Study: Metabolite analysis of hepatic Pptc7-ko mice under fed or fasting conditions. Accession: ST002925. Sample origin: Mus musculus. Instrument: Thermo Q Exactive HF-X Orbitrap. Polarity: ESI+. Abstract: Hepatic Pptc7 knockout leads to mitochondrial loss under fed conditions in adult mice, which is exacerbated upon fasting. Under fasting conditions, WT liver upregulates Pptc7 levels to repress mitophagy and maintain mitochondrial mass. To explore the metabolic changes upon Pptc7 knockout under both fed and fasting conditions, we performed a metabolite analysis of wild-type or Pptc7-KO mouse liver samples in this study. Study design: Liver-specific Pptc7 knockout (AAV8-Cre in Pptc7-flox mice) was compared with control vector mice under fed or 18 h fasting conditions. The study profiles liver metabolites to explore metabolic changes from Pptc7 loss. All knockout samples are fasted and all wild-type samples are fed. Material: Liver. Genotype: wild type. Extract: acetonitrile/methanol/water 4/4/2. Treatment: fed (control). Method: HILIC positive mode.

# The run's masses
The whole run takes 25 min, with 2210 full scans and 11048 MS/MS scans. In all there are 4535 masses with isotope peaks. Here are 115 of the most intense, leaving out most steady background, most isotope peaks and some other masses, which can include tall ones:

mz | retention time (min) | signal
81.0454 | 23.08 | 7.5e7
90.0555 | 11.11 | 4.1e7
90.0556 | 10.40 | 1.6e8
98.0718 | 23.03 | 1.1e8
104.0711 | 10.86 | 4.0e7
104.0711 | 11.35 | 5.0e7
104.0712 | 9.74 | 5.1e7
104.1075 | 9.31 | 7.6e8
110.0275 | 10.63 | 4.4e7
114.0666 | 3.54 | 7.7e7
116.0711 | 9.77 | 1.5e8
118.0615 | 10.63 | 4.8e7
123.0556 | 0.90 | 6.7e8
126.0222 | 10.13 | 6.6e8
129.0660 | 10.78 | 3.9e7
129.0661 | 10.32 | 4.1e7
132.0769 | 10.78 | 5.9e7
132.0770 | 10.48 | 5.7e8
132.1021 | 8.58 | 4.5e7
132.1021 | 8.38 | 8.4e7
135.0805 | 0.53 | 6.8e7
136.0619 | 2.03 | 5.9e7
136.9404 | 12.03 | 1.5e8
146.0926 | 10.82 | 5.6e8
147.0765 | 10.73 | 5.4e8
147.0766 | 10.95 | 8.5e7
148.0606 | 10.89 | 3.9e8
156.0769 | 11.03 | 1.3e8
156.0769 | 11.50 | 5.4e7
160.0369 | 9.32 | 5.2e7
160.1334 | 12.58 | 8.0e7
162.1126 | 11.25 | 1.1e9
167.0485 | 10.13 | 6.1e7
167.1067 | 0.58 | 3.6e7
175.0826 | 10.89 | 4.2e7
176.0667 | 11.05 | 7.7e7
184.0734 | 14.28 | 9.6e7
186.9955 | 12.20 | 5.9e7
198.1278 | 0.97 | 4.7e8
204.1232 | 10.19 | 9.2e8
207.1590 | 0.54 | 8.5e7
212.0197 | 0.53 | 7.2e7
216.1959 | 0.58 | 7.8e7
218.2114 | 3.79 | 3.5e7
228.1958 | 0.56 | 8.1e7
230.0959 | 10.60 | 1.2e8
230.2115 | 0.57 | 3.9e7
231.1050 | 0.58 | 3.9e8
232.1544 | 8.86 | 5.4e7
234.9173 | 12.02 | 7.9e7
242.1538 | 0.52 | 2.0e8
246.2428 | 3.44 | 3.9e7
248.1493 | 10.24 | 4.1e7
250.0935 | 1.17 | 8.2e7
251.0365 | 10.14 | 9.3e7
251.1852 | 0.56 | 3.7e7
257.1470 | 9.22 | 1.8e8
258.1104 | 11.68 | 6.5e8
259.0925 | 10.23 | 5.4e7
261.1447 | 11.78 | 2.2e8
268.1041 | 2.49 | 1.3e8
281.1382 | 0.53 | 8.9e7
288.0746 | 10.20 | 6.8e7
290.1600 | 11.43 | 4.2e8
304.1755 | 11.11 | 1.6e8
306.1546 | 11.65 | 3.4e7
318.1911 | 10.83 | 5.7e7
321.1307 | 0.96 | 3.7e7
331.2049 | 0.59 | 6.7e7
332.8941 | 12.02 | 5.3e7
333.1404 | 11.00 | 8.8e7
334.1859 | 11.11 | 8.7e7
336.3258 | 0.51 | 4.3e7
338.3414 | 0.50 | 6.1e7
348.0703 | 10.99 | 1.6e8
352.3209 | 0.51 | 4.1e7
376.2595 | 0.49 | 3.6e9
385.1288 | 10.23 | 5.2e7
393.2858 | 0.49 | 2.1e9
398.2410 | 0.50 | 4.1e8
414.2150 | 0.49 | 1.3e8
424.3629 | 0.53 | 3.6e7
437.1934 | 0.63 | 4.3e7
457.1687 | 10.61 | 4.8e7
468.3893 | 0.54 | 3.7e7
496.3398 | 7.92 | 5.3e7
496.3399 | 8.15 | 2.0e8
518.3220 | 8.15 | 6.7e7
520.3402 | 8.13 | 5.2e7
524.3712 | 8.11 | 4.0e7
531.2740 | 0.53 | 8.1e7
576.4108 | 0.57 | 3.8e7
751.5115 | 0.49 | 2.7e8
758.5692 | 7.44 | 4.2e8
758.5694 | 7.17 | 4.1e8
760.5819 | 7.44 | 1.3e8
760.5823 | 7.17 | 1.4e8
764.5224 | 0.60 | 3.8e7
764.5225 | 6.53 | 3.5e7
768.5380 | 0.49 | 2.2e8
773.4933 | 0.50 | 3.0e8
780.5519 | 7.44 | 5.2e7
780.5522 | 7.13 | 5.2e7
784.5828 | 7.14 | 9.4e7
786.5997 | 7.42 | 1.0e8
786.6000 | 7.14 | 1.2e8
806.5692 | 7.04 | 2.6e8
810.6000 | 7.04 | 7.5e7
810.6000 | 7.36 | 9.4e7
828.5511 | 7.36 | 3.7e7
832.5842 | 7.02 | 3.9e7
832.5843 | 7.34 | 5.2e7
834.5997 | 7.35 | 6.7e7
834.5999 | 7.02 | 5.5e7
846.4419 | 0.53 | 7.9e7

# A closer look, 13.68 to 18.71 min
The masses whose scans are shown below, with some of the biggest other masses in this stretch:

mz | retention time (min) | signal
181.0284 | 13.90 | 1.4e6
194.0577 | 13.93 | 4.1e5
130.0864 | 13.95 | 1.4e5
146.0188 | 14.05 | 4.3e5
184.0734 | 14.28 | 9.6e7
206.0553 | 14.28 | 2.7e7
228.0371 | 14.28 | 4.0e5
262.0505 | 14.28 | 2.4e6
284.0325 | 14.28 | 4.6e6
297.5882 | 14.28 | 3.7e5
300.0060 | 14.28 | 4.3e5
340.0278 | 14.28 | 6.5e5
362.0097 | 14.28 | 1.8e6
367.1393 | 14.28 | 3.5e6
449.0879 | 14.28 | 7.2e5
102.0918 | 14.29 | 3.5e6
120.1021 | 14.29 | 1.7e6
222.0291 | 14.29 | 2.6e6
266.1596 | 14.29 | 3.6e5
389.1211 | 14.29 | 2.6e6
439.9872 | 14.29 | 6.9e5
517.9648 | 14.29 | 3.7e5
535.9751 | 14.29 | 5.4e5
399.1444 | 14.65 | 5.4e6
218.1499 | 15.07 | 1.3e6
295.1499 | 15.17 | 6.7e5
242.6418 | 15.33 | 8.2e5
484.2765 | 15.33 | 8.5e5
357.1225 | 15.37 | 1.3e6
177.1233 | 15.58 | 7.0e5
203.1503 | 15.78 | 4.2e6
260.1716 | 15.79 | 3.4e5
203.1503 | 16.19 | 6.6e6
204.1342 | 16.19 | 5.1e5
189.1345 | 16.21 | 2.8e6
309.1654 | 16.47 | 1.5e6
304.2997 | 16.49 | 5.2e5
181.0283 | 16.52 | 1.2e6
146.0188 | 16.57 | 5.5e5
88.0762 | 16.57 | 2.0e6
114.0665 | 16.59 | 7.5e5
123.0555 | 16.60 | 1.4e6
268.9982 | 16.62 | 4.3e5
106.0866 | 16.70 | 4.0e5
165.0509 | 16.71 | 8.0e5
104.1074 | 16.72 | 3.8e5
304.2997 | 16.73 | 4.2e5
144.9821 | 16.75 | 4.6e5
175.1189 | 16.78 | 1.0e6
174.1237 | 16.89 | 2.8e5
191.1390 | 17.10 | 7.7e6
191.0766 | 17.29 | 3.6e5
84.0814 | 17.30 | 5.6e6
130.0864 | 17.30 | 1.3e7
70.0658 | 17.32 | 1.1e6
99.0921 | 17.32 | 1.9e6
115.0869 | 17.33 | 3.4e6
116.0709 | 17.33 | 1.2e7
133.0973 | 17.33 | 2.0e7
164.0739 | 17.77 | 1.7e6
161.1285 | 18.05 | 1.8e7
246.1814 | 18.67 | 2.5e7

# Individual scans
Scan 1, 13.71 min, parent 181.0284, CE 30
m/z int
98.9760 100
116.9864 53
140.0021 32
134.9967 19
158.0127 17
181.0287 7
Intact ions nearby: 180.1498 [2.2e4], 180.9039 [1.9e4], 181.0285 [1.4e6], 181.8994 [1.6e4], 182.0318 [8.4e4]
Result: Probably not a sample metabolite as such: calcium adduct ion, CaC6H9N2O2+.

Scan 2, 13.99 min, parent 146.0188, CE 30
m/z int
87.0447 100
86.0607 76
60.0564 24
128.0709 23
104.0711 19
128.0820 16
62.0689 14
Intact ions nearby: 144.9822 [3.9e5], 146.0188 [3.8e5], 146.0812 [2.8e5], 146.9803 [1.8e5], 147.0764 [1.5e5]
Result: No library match. No confident formula. The spectrum may be mixed.

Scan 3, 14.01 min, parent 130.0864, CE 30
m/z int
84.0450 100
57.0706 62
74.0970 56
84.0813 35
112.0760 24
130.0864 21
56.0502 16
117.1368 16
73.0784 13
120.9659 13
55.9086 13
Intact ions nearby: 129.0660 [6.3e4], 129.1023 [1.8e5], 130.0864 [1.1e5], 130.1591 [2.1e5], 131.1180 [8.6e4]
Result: Likely formula C6H11NO2 ([M+H]+, ion C6H12NO2+). The spectrum may be mixed.

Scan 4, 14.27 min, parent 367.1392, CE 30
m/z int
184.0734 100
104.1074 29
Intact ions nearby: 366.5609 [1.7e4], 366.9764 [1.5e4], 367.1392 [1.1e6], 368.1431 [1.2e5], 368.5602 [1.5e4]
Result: Ion formula C10H29N2O8P2+; adduct and structure open. Another ion of the same compound would help confirm this.

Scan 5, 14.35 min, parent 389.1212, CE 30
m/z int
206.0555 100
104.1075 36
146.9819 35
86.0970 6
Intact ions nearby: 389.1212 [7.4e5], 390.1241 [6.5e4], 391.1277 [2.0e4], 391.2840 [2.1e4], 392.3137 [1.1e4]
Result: Likely Phosphocholine, C[N+](C)(C)CCOP(=O)([O-])O (C5H14NO4P, [2M+Na]+). Another ion of the same compound would help confirm this.

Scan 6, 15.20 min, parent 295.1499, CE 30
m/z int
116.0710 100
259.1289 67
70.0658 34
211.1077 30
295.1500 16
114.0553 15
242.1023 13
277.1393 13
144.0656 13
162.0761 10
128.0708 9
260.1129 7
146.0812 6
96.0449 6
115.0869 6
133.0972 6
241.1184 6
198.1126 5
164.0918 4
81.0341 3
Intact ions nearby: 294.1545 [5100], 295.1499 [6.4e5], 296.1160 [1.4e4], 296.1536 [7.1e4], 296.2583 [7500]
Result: Assigned ions: 259.1289 C11H19N2O5+, 116.0710 C5H10NO2+. Likely formula C11H22N2O7 ([M+H]+, ion C11H23N2O7+).
Chance of each structure for C11H22N2O7 [M+H]+: NCCCC(NCC(=O)C(O)C(O)C(O)CO)C(=O)O (15%); NC(CCCNCC(=O)C(O)C(O)C(O)CO)C(=O)O (in silico) (12%); NC(CCCNCC1(O)OCC(O)C(O)C1O)C(=O)O (4%); something else (69%)

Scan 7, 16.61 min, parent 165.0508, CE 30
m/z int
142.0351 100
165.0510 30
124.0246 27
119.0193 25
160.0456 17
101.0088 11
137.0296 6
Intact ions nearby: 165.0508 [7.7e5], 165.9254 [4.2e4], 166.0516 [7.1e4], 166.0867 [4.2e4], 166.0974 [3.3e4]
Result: Probably not a sample metabolite as such: magnesium adduct ion, MgC6H9N2O2+.

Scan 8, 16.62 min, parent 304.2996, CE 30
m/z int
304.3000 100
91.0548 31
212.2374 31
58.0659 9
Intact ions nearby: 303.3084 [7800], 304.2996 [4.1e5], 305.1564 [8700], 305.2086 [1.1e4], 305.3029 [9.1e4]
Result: Fragments: 212.2374 C14H30N+, 91.0548 C7H7+, 58.0659 C3H8N+. [M]+ of C21H38N; a weak lead is Benzododecinium, CCCCCCCCCCCC[N+](C)(C)Cc1ccccc1 or something close to it. Likely class: Benzene and substituted derivatives.

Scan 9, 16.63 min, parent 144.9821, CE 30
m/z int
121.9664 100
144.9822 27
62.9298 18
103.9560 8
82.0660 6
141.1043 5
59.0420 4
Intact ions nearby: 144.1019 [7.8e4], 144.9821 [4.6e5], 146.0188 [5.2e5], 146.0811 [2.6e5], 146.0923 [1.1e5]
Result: Reads as inorganic or metal-containing ion.

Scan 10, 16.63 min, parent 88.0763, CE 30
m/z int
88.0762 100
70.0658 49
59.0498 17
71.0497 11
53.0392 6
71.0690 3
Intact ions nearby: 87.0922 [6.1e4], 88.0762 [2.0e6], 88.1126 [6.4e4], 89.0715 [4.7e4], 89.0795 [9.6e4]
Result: Fragments: 71.0497 C4H7O+, 70.0658 C4H8N+, 59.0498 C3H7O+. Likely formula C4H9NO ([M+H]+, ion C4H10NO+).
Chance of each structure for C4H9NO [M+H]+: 3-aminobut-3-en-2-ol, C=C(N)C(C)O (12%); 1-aminobut-3-en-1-ol, C=CCC(N)O (4%); 2-methylazetidin-2-ol, CC1(O)CCN1 (4%); something else (80%)

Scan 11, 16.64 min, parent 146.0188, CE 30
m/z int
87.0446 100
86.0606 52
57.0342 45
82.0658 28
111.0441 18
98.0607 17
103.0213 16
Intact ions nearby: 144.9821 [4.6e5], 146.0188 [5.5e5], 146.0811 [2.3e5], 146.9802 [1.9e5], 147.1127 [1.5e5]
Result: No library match. No confident formula.

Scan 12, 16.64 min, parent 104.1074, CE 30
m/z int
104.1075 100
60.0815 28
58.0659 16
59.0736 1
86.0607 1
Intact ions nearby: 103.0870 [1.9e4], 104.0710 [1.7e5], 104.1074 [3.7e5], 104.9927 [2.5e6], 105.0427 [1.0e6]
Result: Fragments: 60.0815 C3H10N+, 58.0659 C3H8N+. [M]+ of C5H14NO; best candidate, uncertain: Choline, C[N+](C)(C)CCO. Likely class: Organonitrogen compounds.
Chance of each structure for C5H14NO [M]+: Choline, C[N+](C)(C)CCO (62%); something else (38%)

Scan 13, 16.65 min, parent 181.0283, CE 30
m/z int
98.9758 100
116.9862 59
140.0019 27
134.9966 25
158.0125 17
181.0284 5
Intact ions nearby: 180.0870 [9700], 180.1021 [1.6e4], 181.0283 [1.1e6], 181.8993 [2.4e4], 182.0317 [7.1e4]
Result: Probably not a sample metabolite as such: calcium adduct ion, CaC6H9N2O2+.

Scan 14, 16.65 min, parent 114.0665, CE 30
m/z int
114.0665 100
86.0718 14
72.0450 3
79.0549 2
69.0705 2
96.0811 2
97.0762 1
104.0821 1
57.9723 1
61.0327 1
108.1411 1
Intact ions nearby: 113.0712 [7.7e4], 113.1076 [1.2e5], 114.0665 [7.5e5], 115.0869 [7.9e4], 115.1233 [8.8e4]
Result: Peaks explained: 86.0718 C3H8N3+, 72.0450 C3H6NO+. [M+H]+ of C4H7N3O; a weak lead is Creatinine, CN1CC(=O)NC1=N or something close to it. Likely class: Carboxylic acids and derivatives.
Chance of each structure: Creatinine, CN1CC(=O)NC1=N as [M+H]+ (38%); Creatine, CN(CC(=O)O)C(=N)N as [M+H-H2O]+ (7%); something else (55%)

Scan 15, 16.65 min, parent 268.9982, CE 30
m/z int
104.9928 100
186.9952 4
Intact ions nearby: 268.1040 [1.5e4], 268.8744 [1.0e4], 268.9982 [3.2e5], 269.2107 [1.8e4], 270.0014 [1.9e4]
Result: Probably not a sample metabolite as such: salt cluster ion, C6H9O6Na4+.

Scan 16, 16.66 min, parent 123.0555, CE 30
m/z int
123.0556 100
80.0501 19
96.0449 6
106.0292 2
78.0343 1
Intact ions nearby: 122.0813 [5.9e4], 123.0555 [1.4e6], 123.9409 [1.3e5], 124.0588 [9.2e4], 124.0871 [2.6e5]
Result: Assigned ions: 96.0449 C5H6NO+, 80.0501 C5H6N+. [M+H]+ of C6H6N2O; best candidate, uncertain: Nicotinamide, NC(=O)c1cccnc1. Likely class: Pyridines and derivatives.
Chance of each structure for C6H6N2O [M+H]+: Nicotinamide, NC(=O)c1cccnc1 (64%); something else (36%)

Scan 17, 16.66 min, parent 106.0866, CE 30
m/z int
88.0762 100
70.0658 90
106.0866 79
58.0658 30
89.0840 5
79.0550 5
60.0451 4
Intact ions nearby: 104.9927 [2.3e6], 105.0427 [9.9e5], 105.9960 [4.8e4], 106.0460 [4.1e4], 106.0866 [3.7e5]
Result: Assigned product ions: 88.0762 C4H10NO+, 70.0658 C4H8N+, 58.0658 C3H8N+. [M+H]+ of C4H11NO2; best candidate, uncertain: Diethanolamine, OCCNCCO.
Chance of each structure for C4H11NO2 [M+H]+: Diethanolamine, OCCNCCO (62%); something else (38%)

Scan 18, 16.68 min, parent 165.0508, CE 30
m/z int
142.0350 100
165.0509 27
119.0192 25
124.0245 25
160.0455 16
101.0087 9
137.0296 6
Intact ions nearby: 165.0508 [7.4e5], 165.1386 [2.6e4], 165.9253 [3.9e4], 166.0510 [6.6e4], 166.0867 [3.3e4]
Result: Probably not a sample metabolite as such: magnesium adduct ion, MgC6H9N2O2+.

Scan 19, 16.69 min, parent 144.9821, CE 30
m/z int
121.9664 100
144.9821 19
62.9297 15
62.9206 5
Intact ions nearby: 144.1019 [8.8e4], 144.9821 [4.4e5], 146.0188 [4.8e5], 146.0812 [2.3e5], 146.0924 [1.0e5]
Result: Reads as inorganic or metal-containing ion. A better scan would help confirm this.

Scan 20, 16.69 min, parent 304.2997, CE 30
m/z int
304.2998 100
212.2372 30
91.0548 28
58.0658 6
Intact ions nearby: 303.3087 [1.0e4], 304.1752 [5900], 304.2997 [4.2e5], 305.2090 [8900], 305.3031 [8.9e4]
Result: Fragments: 212.2372 C14H30N+, 91.0548 C7H7+. [M]+ of C21H38N; a weak lead is Benzododecinium, CCCCCCCCCCCC[N+](C)(C)Cc1ccccc1 or something close to it. Likely class: Benzene and substituted derivatives.

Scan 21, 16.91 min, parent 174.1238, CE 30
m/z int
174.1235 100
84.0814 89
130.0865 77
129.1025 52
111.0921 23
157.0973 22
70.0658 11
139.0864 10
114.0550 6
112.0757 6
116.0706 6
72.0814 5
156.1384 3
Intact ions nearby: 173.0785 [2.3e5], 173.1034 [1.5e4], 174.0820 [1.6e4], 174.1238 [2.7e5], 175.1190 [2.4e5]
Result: Fragment formulas: 130.0865 C6H12NO2+, 129.1025 C6H13N2O+, 111.0921 C6H11N2+, 84.0814 C5H10N+. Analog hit: N2-Formyl Lysine | NCCCCC(N=CO)C(=O)O | [M+H]+ | delta -0.9840 | +HN -O. That gives C7H15N3O2 ([M+H]+). Suggests O replaced by NH (such as acid to amide). The link is tentative.

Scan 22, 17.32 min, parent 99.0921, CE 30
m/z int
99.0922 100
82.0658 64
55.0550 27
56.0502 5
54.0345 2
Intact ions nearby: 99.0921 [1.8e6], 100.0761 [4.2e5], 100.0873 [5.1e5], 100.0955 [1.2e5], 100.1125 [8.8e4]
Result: Fragment formulas: 82.0658 C5H8N+, 56.0502 C3H6N+, 55.0550 C4H7+. Ion formula C5H11N2+; adduct and structure open. Likely class: Organonitrogen compounds.
Chance of each structure for C5H10N2 [M+H]+: 5-aminopentanenitrile, N#CCCCCN (44%); something else (56%)

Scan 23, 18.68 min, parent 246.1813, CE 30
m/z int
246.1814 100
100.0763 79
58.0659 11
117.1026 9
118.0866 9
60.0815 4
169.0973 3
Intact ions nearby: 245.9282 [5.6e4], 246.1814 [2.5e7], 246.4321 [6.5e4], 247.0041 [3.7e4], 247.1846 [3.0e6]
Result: Fragment formulas: 117.1026 C5H13N2O+, 100.0763 C5H10NO+, 58.0659 C3H8N+. Likely formula C11H24N3O3 ([M]+, ion C11H24N3O3+). Likely class: Carboxylic acids and derivatives.
Chance of each structure for C11H24N3O3 [M]+: C[N+](C)(C)CC(=O)NCCCCC(N)C(=O)O (22%); C[N+](C)(C)CC(=O)NC(CCCCN)C(=O)O (in silico) (12%); something else (66%)

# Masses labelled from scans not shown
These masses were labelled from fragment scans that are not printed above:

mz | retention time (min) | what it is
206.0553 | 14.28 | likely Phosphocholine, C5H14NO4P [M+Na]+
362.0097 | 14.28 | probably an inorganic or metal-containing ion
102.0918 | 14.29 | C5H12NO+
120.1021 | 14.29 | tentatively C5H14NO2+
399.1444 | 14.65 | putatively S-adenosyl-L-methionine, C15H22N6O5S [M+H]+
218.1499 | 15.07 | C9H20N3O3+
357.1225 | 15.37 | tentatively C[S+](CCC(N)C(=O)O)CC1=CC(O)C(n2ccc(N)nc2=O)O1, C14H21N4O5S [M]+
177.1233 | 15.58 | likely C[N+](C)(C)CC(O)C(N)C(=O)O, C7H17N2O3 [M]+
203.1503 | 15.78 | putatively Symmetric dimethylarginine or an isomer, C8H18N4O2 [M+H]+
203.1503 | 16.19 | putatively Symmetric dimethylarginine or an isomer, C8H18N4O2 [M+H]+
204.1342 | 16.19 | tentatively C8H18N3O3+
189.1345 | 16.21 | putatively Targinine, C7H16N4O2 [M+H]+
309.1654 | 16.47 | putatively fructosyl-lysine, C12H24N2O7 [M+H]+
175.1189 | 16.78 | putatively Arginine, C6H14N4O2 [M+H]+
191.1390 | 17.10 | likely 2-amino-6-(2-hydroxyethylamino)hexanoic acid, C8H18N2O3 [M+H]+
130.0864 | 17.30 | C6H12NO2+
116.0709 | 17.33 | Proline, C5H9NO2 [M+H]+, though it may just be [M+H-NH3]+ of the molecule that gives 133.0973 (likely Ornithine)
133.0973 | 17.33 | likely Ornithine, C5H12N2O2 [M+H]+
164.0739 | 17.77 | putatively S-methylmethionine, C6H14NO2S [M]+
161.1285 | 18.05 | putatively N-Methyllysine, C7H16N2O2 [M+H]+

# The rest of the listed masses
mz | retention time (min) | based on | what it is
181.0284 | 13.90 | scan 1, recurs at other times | probably a calcium adduct ion (perhaps background, or a peak's tail)
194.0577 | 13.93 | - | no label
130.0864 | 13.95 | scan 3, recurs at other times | probably C6H11NO2 [M+H]+ (the spectrum may be mixed) (perhaps background, or a peak's tail)
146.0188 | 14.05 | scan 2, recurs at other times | no label (perhaps background, or a peak's tail)
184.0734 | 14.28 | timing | probably [M+H]+ of the molecule that gives 206.0553 (likely Phosphocholine)
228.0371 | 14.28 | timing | probably [M+2Na-H]+ of the molecule that gives 206.0553 (likely Phosphocholine)
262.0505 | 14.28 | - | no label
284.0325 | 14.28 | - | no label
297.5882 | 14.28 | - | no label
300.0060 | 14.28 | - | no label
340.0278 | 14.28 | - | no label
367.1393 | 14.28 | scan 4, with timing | probably [2M+H]+ of the molecule that gives 206.0553 (likely Phosphocholine)
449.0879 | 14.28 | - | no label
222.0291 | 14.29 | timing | probably [M+K]+ of the molecule that gives 206.0553 (likely Phosphocholine)
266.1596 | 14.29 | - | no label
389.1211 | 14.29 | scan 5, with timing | probably [2M+Na]+ of the molecule that gives 206.0553 (likely Phosphocholine)
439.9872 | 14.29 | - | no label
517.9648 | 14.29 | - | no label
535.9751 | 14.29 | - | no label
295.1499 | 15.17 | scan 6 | probably C11H22N2O7 [M+H]+
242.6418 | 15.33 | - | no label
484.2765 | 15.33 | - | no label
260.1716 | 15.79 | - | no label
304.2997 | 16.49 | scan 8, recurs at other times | tentatively Benzododecinium or an isomer, C21H38N [M]+, usually a lab contaminant (perhaps background, or a peak's tail)
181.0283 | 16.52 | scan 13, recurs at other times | probably a calcium adduct ion (perhaps background, or a peak's tail)
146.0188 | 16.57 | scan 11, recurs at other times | no label (perhaps background, or a peak's tail)
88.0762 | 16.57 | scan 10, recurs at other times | probably C4H9NO [M+H]+ (perhaps background, or a peak's tail)
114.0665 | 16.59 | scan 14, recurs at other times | tentatively Creatinine or an isomer, C4H7N3O [M+H]+ (perhaps background, or a peak's tail)
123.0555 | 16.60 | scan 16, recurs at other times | tentatively Nicotinamide, C6H6N2O [M+H]+ (perhaps background, or a peak's tail)
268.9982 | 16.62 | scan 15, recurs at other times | probably a salt cluster ion (perhaps background, or a peak's tail)
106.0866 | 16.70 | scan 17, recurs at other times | tentatively Diethanolamine, C4H11NO2 [M+H]+, usually a lab contaminant (perhaps background, or a peak's tail)
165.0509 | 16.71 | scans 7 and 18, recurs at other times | probably a magnesium adduct ion (perhaps background, or a peak's tail)
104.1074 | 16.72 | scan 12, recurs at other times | tentatively Choline, C5H14NO [M]+ (perhaps background, or a peak's tail)
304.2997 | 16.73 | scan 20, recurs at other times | tentatively Benzododecinium or an isomer, C21H38N [M]+, usually a lab contaminant (perhaps background, or a peak's tail)
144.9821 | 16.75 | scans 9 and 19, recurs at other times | probably an inorganic or metal-containing ion (perhaps background, or a peak's tail)
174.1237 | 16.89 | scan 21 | probably C7H15N3O2 [M+H]+
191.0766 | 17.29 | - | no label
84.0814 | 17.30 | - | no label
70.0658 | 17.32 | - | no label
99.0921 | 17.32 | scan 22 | C5H11N2+
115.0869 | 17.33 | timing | probably [M+H-H2O]+ of the molecule that gives 133.0973 (likely Ornithine)
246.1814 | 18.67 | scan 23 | probably C11H24N3O3 [M]+

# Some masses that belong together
- At 14.28 min, 6 masses probably come from one molecule, likely Phosphocholine (C5H14NO4P): 206.0553 [M+Na]+, 184.0734 [M+H]+, 222.0291 [M+K]+, 228.0371 [M+2Na-H]+, 367.1393 [2M+H]+ and 389.1211 [2M+Na]+.
- At 17.33 min, 2 masses probably come from one molecule, likely Ornithine (C5H12N2O2): 133.0973 [M+H]+ and 115.0869 [M+H-H2O]+.